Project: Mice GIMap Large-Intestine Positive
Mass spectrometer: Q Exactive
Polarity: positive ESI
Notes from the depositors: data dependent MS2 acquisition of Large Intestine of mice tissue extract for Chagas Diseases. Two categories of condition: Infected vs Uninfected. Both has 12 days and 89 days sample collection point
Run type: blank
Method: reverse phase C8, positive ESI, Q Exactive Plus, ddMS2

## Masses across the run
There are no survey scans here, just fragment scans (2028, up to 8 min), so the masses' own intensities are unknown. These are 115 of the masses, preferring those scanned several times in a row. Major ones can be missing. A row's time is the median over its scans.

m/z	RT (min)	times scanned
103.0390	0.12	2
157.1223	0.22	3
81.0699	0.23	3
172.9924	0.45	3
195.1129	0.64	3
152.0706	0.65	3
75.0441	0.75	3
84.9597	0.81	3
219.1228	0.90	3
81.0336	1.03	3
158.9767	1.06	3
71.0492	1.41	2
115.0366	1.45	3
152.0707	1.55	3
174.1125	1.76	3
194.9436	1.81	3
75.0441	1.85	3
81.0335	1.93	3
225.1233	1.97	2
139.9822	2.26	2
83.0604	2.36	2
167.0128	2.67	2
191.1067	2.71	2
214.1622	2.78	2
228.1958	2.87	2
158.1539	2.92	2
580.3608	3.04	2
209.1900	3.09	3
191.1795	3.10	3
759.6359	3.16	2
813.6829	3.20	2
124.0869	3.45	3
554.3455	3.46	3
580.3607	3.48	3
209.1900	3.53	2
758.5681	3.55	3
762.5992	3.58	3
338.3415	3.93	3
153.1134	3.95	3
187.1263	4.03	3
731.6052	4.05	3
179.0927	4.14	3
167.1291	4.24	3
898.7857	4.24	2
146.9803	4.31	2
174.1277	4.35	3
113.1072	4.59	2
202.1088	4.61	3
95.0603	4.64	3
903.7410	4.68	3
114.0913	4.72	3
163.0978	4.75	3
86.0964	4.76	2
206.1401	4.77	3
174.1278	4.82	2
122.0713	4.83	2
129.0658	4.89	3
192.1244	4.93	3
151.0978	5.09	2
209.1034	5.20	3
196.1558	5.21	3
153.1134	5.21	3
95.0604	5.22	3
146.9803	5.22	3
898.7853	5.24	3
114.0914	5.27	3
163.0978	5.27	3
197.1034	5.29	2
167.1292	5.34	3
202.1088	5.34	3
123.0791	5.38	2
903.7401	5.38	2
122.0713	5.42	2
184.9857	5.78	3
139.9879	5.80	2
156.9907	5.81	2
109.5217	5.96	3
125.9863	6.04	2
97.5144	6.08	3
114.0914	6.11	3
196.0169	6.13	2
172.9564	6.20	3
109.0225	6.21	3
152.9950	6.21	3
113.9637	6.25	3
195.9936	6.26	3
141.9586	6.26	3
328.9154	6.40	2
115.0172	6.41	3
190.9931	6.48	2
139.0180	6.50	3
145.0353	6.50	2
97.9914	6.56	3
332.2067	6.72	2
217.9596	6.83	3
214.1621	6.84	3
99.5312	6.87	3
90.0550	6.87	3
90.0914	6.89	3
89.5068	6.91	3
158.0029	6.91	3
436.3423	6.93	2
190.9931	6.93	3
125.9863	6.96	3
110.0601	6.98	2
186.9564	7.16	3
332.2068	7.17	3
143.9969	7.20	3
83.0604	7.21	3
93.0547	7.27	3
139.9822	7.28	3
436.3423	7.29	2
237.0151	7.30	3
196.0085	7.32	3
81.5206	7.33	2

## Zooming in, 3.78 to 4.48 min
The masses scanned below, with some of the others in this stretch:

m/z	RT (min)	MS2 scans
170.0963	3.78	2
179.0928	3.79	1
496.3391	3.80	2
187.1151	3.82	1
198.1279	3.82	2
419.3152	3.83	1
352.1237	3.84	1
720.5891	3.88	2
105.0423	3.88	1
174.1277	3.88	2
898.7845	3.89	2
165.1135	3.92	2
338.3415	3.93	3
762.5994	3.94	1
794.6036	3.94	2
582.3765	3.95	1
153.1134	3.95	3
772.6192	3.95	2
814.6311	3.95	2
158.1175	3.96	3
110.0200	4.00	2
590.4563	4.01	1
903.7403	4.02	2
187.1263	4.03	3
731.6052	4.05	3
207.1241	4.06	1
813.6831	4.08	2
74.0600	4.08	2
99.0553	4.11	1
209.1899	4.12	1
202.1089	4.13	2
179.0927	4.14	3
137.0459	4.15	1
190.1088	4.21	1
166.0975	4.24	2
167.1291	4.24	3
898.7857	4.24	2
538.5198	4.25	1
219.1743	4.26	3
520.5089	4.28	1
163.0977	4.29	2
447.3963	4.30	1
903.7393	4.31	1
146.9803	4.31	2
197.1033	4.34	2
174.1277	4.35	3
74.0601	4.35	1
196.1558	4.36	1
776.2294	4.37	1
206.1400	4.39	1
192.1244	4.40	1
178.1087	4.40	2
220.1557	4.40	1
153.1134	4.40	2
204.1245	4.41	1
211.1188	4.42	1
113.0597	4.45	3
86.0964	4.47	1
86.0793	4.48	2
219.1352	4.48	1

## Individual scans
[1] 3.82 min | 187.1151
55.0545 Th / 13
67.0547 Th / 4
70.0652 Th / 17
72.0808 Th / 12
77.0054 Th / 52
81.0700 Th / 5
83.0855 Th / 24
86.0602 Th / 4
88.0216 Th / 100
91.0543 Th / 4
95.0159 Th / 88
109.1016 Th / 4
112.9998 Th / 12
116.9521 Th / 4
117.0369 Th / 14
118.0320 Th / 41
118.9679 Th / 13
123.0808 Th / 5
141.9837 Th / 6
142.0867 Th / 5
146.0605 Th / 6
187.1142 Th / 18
Small ions: 83.0855 C6H11+, 55.0545 C4H7+. No formula scored well. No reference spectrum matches.

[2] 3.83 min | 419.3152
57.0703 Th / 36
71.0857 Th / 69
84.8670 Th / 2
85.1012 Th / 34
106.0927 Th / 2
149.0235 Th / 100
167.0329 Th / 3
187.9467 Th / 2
Peaks explained: 149.0235 C8H5O3+, 85.1012 C6H13+, 71.0857 C5H11+, 57.0703 C4H9+. Ion C26H43O4+, likely [M+H]+ of C26H42O4; structure open. Class: Benzene and substituted derivatives.

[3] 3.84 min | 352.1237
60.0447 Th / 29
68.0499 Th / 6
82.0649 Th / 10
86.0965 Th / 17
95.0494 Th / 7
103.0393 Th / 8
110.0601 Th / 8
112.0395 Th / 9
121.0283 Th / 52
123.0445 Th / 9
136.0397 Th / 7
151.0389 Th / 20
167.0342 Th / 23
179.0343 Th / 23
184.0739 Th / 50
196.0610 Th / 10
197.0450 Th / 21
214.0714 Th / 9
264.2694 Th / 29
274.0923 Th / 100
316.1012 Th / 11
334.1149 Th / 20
Small ions: 123.0445 C7H7O2+, 112.0395 C5H6NO2+, 86.0965 C5H12N+, 82.0649 C5H8N+, 60.0447 C2H6NO+. No formula scored well. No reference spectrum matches.

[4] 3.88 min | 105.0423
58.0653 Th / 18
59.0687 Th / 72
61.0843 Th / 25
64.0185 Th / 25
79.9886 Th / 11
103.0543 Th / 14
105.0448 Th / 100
No formula scored well. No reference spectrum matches.

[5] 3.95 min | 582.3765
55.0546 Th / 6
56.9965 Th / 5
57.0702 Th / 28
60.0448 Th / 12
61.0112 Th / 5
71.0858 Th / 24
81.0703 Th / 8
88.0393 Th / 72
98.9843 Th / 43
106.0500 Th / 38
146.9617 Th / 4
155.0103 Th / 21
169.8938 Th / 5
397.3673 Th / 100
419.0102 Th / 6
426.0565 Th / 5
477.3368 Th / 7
A weak lead: LPS 22:0, C28H56NO9P, [M+H]+.

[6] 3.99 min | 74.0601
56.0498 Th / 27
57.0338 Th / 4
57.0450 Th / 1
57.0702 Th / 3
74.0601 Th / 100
Neutral losses: NH3 to 57.0338, H2O to 56.0498. Peaks explained: 57.0338 C3H5O+, 56.0498 C3H6N+. Tentatively Aminoacetone, CC(=O)CN (C3H7NO, [M+H]+).
Possible structures for C3H7NO [M+H]+ (probability):
Aminoacetone, CC(=O)CN 52%
none of these 48%

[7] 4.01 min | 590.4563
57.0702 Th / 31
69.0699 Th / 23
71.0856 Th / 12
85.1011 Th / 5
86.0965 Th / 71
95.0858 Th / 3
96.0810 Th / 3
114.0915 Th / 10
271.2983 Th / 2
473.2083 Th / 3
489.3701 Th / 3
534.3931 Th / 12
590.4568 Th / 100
Neutral losses: C4H8 to 534.3931. Candidate ion formulas, none certain: C39H60NO3+, score 0.80. Under C39H60NO3+: fragments: 86.0965 C5H12N+, 69.0699 C5H9+, 57.0702 C4H9+. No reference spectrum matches.

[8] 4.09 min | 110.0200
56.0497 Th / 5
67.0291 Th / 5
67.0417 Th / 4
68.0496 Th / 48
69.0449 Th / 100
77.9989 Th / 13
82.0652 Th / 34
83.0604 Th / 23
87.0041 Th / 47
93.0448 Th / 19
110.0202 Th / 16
No formula scored well. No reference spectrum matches.

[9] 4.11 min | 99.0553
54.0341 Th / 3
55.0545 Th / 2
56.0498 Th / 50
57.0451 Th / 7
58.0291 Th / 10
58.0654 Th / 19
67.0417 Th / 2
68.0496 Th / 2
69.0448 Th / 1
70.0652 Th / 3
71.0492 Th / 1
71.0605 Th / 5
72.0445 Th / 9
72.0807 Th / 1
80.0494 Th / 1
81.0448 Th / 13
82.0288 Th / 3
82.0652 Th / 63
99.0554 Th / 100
Neutral losses: H2O to 81.0448, HCN to 72.0445, C2H2O to 57.0451, HNCO to 56.0498. Assigned ions: 81.0448 C4H5N2+, 58.0291 C2H4NO+, 56.0498 C3H6N+. Ion C4H7N2O+, likely [M+H]+ of C4H6N2O; structure open.

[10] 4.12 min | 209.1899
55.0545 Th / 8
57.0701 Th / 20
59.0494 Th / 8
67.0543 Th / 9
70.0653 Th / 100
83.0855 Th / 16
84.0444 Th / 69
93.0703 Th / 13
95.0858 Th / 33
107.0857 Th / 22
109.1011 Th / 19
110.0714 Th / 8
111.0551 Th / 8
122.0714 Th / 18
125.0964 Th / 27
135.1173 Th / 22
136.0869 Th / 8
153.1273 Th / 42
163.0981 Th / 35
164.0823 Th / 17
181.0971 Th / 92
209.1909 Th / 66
Neutral losses: C4H8 to 153.1273. Small ions: 153.1273 C10H17O+, 135.1173 C10H15+, 125.0964 C8H13O+, 107.0857 C8H11+, 95.0858 C7H11+. No formula scored well. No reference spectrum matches.

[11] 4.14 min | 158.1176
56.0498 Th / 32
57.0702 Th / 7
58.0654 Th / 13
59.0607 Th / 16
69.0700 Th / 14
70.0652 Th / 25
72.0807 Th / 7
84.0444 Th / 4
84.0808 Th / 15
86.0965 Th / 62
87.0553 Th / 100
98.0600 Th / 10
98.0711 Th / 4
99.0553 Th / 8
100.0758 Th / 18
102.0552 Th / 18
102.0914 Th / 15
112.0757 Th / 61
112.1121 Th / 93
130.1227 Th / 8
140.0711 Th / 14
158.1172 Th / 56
Neutral losses: CH2O2 to 112.1121, C2H6O to 112.0757, C4H8 to 102.0552. Assigned ions: 112.1121 C7H14N+, 112.0757 C6H10NO+, 100.0758 C5H10NO+, 86.0965 C5H12N+, 70.0652 C4H8N+, 56.0498 C3H6N+. Ion C8H16NO2+, likely [M+H]+ of C8H15NO2; structure open.
Possible structures for C8H15NO2 [M+H]+ (probability):
2-(ethenylamino)-4-methylpentanoic acid, C=CNC(CC(C)C)C(=O)O 13%
2-methyl-4-(2-methylpropyl)-1,3-oxazolidin-5-one, CC(C)CC1NC(C)OC1=O 4%
none of these 83%

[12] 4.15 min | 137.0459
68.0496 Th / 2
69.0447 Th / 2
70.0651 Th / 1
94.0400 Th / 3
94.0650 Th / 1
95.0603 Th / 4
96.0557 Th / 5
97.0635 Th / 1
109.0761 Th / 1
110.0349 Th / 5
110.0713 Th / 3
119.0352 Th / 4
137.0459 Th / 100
Neutral losses: H2O to 119.0352, HCN to 110.0349, HNCO to 94.0400. Assigned ions: 119.0352 C5H3N4+, 110.0349 C4H4N3O+, 94.0400 C4H4N3+, 69.0447 C3H5N2+. Tentatively Hypoxanthine, Oc1ncnc2nc[nH]c12 (C5H4N4O, [M+H]+).

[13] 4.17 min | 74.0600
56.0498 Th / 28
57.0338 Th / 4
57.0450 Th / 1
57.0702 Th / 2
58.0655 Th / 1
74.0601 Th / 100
Neutral losses: NH3 to 57.0338, H2O to 56.0498. Peaks explained: 57.0338 C3H5O+, 56.0498 C3H6N+. Tentatively Aminoacetone, CC(=O)CN (C3H7NO, [M+H]+).
Possible structures for C3H7NO [M+H]+ (probability):
Aminoacetone, CC(=O)CN 52%
none of these 48%

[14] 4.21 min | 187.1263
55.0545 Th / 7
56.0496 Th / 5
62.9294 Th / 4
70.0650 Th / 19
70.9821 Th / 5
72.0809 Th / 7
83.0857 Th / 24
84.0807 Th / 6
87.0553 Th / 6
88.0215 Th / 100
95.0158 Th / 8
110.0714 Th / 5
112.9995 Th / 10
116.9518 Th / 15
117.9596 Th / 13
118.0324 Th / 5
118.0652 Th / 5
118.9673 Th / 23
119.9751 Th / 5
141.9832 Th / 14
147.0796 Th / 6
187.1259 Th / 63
Fragment formulas: 88.0215 C3H6NS+, 83.0857 C6H11+. Tentatively 3-cyclohexyl-1,1-dimethylthiourea, CN(C)C(=S)NC1CCCCC1 (C9H18N2S, [M+H]+).
Possible structures for C9H18N2S [M+H]+ (probability):
3-cyclohexyl-1,1-dimethylthiourea, CN(C)C(=S)NC1CCCCC1 52%
none of these 48%

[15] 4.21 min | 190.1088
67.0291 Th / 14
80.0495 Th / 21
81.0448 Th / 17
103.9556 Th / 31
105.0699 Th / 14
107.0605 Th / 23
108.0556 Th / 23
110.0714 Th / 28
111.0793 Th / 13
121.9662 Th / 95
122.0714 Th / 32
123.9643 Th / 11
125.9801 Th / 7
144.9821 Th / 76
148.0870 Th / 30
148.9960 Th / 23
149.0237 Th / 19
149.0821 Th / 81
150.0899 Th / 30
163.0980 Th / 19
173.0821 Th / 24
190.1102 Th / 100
Neutral losses: NH3 to 173.0821, HCN to 163.0980. Ion formula C9H12N5+; adduct and structure open. A better scan would help confirm this.

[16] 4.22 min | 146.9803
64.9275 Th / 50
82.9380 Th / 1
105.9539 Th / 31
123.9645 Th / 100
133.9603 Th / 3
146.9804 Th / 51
Reads as inorganic or metal-containing ion.

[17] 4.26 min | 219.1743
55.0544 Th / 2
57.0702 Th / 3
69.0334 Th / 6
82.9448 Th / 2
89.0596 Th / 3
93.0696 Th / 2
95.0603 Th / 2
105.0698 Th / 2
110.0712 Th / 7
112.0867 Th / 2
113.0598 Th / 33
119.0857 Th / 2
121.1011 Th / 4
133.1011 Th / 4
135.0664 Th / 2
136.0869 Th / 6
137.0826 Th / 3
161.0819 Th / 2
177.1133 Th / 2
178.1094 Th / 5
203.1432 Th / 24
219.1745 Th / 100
Ion formula C15H23O+; adduct and structure open. A better scan would help confirm this.

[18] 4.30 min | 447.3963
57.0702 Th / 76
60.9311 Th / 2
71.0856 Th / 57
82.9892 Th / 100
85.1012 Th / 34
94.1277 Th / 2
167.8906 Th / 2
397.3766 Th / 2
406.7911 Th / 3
Assigned product ions: 82.9892 H4O3P+, 57.0702 C4H9+. Ion C26H56O3P+, likely [M+H]+ of C26H55O3P; structure open.

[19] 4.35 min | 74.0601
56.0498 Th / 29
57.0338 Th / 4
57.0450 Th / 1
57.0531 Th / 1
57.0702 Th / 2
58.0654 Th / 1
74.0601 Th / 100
Neutral losses: NH3 to 57.0338, H2O to 56.0498. Assigned product ions: 57.0338 C3H5O+, 56.0498 C3H6N+. Ion C3H8NO+, likely [M+H]+ of C3H7NO; structure open.
Possible structures for C3H7NO [M+H]+ (probability):
Aminoacetone, CC(=O)CN 42%
Acetone oxime, CC(C)=NO 6%
N-Methylacetamide, CNC(C)=O 3%
3-Aminopropanal, NCCC=O 3%
none of these 46%

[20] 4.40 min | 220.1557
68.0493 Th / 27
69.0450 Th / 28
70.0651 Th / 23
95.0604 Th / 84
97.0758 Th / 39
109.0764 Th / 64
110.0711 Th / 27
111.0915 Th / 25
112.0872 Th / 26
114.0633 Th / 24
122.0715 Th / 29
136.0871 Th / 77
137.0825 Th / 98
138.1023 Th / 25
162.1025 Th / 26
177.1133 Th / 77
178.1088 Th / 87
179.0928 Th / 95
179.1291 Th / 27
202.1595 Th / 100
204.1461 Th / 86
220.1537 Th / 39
Neutral losses: C3H6 to 178.1088. Peaks explained: 178.1088 C8H12N5+, 137.0825 C6H9N4+, 95.0604 C5H7N2+. Best ion formula, uncertain: C11H18N5+.

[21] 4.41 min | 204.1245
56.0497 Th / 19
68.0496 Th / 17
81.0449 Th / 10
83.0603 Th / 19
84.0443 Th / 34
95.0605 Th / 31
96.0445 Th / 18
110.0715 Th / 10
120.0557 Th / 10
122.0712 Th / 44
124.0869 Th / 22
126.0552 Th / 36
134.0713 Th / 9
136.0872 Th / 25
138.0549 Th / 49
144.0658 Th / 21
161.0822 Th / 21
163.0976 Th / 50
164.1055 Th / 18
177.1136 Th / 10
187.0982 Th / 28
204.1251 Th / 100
Neutral losses: NH3 to 187.0982, HCN to 177.1136. Best ion formula, uncertain: C10H14N5+. A better scan would help confirm this.

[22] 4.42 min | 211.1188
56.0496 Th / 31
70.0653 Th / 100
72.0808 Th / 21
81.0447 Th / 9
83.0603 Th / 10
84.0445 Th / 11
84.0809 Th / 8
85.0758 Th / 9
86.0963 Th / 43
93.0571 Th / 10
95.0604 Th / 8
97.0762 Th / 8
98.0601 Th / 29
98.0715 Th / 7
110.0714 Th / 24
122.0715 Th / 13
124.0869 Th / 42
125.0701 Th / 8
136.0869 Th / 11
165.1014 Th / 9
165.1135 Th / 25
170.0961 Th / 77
Neutral losses: CH2O2 to 165.1135, C2H5NO2 to 136.0869. Peaks explained: 165.1135 C8H13N4+, 124.0869 C6H10N3+, 98.0601 C5H8NO+, 86.0963 C5H12N+, 70.0653 C4H8N+, 56.0496 C3H6N+. Best ion formula, uncertain: C9H15N4O2+.

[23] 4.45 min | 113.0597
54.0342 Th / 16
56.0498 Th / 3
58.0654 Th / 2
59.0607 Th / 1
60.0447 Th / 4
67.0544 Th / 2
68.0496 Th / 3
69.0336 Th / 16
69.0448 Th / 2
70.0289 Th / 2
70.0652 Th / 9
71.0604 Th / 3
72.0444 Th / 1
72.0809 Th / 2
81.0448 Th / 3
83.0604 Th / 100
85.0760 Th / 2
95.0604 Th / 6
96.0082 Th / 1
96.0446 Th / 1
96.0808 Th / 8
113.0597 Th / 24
Best ion formula, uncertain: C6H9O2+. This spectrum alone may not be enough to confirm it. Some main peaks are unassigned, so the spectrum may be mixed.

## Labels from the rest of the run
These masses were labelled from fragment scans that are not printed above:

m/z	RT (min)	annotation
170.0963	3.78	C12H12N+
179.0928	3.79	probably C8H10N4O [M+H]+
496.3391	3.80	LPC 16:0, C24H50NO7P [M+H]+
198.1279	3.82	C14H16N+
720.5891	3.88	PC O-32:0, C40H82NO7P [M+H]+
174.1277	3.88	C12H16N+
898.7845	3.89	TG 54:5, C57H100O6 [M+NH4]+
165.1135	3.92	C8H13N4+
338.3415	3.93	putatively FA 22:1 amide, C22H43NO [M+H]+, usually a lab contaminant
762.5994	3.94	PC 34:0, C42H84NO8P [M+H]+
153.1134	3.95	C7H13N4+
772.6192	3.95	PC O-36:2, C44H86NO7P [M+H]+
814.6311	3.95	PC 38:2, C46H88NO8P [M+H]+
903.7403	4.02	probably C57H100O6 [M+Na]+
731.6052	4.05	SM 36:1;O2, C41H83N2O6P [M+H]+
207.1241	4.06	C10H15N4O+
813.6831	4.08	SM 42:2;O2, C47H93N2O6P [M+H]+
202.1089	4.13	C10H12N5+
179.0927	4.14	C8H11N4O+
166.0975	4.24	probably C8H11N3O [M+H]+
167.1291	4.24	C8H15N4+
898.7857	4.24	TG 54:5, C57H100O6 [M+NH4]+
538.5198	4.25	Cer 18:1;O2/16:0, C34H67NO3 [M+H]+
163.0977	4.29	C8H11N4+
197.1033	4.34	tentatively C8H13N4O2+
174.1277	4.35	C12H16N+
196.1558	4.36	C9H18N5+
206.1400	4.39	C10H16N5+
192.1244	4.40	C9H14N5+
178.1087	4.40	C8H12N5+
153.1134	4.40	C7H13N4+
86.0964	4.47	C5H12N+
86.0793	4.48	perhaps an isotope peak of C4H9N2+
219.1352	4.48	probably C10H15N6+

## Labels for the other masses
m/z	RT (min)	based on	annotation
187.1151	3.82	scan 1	unknown
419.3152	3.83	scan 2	probably C26H42O4 [M+H]+
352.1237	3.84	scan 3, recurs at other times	unknown (perhaps background, or a peak's tail)
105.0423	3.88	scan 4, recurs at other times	unknown (perhaps background, or a peak's tail)
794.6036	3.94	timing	probably [M+Na]+ of the molecule that gives 772.6192 (PC O-36:2)
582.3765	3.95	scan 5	tentatively LPS 22:0, C28H56NO9P [M+H]+
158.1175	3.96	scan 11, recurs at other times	probably C8H15NO2 [M+H]+ (perhaps background, or a peak's tail)
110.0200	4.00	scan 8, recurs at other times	unknown (perhaps background, or a peak's tail)
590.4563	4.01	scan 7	unknown
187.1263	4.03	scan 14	tentatively 3-cyclohexyl-1,1-dimethylthiourea, C9H18N2S [M+H]+
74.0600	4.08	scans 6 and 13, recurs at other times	tentatively Aminoacetone, C3H7NO [M+H]+ (perhaps background, or a peak's tail)
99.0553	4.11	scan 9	probably C4H6N2O [M+H]+
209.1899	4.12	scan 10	unknown
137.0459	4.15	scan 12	tentatively Hypoxanthine, C5H4N4O [M+H]+
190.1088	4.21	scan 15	probably C9H12N5+
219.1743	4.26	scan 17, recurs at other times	probably C15H23O+ (perhaps background, or a peak's tail)
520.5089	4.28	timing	probably [M+H-H2O]+ of the molecule that gives 538.5198 (Cer 18:1;O2/16:0)
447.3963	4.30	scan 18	probably C26H55O3P [M+H]+
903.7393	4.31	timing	probably [M+Na]+ of the molecule that gives 898.7857 (TG 54:5)
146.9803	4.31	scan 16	probably an inorganic or metal-containing ion
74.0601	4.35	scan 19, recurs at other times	probably C3H7NO [M+H]+ (perhaps background, or a peak's tail)
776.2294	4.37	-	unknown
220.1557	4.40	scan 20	tentatively C11H18N5+
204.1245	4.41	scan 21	tentatively C10H14N5+
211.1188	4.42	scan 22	tentatively C9H15N4O2+
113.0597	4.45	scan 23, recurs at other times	tentatively C6H9O2+ (the spectrum may be mixed) (perhaps background, or a peak's tail)

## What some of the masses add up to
- At 3.95 min, 2 masses probably come from one molecule, PC O-36:2 (C44H86NO7P): 772.6192 [M+H]+ and 794.6036 [M+Na]+.
- At 4.24 min, 2 masses probably come from one molecule, TG 54:5 (C57H100O6): 898.7857 [M+NH4]+ and 903.7393 [M+Na]+.
- At 4.25 min, 2 masses probably come from one molecule, Cer 18:1;O2/16:0 (C34H67NO3): 538.5198 [M+H]+ and 520.5089 [M+H-H2O]+.